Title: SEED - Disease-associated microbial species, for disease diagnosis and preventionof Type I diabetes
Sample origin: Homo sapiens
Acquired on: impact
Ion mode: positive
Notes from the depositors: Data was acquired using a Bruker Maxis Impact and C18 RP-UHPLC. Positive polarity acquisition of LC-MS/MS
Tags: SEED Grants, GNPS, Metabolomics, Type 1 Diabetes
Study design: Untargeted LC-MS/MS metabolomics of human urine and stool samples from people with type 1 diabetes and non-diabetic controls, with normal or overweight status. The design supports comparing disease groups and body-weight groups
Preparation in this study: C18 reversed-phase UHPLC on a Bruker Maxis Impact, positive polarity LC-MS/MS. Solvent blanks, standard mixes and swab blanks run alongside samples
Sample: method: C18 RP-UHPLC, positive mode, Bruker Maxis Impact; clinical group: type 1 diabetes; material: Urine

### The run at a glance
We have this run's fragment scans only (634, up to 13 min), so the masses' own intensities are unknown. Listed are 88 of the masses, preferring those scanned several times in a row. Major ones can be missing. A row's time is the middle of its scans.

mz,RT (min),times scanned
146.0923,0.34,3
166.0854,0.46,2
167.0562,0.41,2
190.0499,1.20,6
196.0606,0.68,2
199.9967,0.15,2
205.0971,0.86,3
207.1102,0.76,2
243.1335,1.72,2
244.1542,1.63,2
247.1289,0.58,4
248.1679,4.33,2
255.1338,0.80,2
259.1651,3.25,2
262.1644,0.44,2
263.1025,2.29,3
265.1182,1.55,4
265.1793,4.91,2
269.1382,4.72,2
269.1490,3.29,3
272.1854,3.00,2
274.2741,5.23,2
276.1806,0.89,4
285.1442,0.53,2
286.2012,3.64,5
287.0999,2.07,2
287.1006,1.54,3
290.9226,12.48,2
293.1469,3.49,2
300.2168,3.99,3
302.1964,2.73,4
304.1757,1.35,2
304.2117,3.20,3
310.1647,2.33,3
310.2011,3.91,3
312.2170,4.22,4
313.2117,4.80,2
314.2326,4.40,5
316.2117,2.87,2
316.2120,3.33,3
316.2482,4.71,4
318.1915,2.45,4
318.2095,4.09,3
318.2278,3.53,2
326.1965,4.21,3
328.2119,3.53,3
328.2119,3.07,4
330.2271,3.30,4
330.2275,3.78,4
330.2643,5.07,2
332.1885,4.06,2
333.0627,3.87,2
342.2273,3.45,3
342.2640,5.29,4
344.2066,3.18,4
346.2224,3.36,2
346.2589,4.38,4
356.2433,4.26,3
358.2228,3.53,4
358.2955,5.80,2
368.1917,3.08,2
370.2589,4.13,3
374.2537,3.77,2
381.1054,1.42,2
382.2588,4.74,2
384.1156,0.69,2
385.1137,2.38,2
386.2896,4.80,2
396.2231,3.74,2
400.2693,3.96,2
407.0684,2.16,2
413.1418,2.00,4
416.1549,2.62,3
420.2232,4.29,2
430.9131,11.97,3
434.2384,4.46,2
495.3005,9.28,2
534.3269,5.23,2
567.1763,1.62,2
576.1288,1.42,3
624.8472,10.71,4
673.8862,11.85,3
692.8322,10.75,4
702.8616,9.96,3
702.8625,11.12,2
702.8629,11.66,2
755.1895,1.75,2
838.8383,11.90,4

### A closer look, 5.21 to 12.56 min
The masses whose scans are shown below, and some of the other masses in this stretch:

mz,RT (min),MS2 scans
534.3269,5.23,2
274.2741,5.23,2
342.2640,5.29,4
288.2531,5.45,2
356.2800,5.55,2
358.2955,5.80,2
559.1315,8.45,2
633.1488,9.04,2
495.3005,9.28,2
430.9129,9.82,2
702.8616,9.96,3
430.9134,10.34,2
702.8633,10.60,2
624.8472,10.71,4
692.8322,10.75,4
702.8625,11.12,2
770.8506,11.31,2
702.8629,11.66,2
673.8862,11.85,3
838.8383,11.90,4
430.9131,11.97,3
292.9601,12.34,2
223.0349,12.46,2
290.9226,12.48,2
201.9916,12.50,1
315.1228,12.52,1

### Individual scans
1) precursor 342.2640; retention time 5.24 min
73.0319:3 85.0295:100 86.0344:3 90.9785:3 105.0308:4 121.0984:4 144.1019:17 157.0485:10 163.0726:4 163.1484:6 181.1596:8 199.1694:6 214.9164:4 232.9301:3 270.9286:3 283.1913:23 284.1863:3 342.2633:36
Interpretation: CAR 12:1, C19H35NO4, [M+H]+; acylcarnitine by its class-specific fragments.
Peak assignments: m/z 85.0295 C4H5O2+ | m/z 144.1019 C7H14NO2+ | m/z 163.1484 C12H19+ | m/z 181.1596 C12H21O+ | m/z 199.1694 C12H23O2+ | m/z 283.1913 C16H27O4+ loss of C3H9N | m/z 342.2633 precursor

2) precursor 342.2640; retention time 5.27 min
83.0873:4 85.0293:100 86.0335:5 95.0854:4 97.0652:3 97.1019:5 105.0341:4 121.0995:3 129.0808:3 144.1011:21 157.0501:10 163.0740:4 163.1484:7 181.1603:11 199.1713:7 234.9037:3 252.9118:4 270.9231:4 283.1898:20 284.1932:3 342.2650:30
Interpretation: acylcarnitine; CAR 12:1; C19H35NO4; [M+H]+.
Peak assignments: m/z 85.0293 C4H5O2+ | m/z 95.0854 C7H11+ | m/z 97.1019 C7H13+ | m/z 157.0501 C7H9O4+ | m/z 163.1484 C12H19+ | m/z 283.1898 C16H27O4+ loss of C3H9N | m/z 342.2650 precursor

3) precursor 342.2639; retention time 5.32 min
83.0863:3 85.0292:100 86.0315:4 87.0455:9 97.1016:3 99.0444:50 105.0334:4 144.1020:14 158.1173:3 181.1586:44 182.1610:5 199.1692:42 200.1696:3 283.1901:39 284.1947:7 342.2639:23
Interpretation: CAR 12:1, C19H35NO4, [M+H]+; acylcarnitine by its class-specific fragments.
Peak assignments: m/z 85.0292 C4H5O2+ | m/z 99.0444 C5H7O2+ | m/z 105.0334 C7H5O+ | m/z 144.1020 C7H14NO2+ | m/z 181.1586 C12H21O+ | m/z 199.1692 C12H23O2+ | m/z 283.1901 C16H27O4+ loss of C3H9N | m/z 342.2639 precursor

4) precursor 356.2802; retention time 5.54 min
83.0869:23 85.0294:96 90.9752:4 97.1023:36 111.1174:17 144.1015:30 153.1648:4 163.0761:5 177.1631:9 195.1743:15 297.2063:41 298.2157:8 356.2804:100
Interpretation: [M+H]+ of CAR 13:1, C20H37NO4 (rule-based lipid annotation).
Peak assignments: m/z 85.0294 C4H5O2+ | m/z 97.1023 C7H13+ | m/z 111.1174 C8H15+ | m/z 144.1015 C7H14NO2+ | m/z 153.1648 C11H21+ | m/z 163.0761 C10H11O2+ | m/z 195.1743 C13H23O+ | m/z 297.2063 C17H29O4+ loss of C3H9N | m/z 356.2804 precursor

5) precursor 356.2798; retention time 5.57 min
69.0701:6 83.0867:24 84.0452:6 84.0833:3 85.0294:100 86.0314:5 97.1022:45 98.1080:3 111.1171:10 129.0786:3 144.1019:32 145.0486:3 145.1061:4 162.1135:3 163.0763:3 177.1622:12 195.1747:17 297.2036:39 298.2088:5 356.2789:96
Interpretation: C20H38NO4+; most likely C20H37NO4 as [M+H]+. No structure assigned. Likely class: Fatty Acyls. A better scan would help confirm this.
Peak assignments: m/z 69.0701 C5H9+ | m/z 84.0452 C4H6NO+ | m/z 85.0294 C4H5O2+ | m/z 97.1022 C7H13+ | m/z 111.1171 C8H15+ | m/z 144.1019 C7H14NO2+ | m/z 195.1747 C13H23O+ | m/z 356.2789 precursor

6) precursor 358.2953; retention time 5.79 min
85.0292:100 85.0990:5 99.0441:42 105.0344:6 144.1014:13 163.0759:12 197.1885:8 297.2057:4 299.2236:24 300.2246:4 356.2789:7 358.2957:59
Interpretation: Level 3: CAR 13:0 | C20H39NO4 | [M+H]+. The spectrum gives chain length, not branching or attachment site.
Peak assignments: m/z 85.0292 C4H5O2+ | m/z 99.0441 C5H7O2+ | m/z 105.0344 C7H5O+ | m/z 144.1014 C7H14NO2+ | m/z 163.0759 C10H11O2+ | m/z 358.2957 precursor

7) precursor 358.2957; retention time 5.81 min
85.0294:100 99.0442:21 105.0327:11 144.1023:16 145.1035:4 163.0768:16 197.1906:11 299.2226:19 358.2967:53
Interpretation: Level 3: CAR 13:0 | C20H39NO4 | [M+H]+.
Peak assignments: m/z 85.0294 C4H5O2+ | m/z 99.0442 C5H7O2+ | m/z 144.1023 C7H14NO2+ | m/z 197.1906 C13H25O+ | m/z 299.2226 C17H31O4+ loss of C3H9N | m/z 358.2967 precursor

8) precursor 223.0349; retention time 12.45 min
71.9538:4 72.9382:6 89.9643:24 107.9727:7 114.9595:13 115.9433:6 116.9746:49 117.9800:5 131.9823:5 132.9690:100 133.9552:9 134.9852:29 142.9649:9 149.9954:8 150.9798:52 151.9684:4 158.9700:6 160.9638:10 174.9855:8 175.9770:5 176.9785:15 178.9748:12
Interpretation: Reads as inorganic or metal-containing ion.

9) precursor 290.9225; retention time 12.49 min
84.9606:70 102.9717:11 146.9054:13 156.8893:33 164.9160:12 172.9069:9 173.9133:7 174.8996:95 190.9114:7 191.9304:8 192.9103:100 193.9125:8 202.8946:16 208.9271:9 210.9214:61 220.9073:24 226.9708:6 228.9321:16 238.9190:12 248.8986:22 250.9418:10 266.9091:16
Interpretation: Reads as inorganic or metal-containing ion.

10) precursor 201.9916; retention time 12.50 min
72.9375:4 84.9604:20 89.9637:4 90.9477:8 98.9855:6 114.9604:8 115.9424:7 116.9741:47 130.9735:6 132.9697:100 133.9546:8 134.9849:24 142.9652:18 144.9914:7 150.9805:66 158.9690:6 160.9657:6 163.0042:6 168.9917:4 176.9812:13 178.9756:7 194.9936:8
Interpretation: Reads as inorganic or metal-containing ion.

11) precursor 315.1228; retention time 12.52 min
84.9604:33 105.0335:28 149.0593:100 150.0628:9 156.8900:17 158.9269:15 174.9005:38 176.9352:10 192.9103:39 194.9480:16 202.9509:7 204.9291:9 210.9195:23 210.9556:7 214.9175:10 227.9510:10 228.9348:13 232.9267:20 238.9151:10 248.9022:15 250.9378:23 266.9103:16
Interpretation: Likely Diethylene glycol dibenzoate, O=C(OCCOCCOC(=O)c1ccccc1)c1ccccc1 (C18H18O5, [M+H]+). Some main peaks are unassigned, so the spectrum may be mixed.

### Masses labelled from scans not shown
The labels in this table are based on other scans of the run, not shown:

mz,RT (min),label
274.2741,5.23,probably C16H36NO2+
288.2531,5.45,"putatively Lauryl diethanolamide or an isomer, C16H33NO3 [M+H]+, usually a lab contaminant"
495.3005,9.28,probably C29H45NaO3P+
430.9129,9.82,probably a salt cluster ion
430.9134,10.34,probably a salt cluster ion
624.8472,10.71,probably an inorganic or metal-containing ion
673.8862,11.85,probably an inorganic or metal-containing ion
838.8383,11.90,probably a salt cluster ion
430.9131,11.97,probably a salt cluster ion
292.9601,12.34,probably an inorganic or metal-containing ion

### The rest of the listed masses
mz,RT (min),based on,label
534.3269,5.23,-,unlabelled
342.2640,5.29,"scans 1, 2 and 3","CAR 12:1, C19H35NO4 [M+H]+"
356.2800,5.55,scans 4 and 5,"CAR 13:1, C20H37NO4 [M+H]+"
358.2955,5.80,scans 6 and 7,"CAR 13:0, C20H39NO4 [M+H]+"
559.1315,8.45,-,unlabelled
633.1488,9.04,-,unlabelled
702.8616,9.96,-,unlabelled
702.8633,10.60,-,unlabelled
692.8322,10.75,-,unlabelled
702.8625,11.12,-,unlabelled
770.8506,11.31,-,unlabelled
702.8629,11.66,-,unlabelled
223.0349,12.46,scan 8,probably an inorganic or metal-containing ion
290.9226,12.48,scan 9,probably an inorganic or metal-containing ion
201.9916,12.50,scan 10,probably an inorganic or metal-containing ion
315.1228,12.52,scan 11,"likely Diethylene glycol dibenzoate, C18H18O5 [M+H]+ (the spectrum may be mixed), usually a lab contaminant"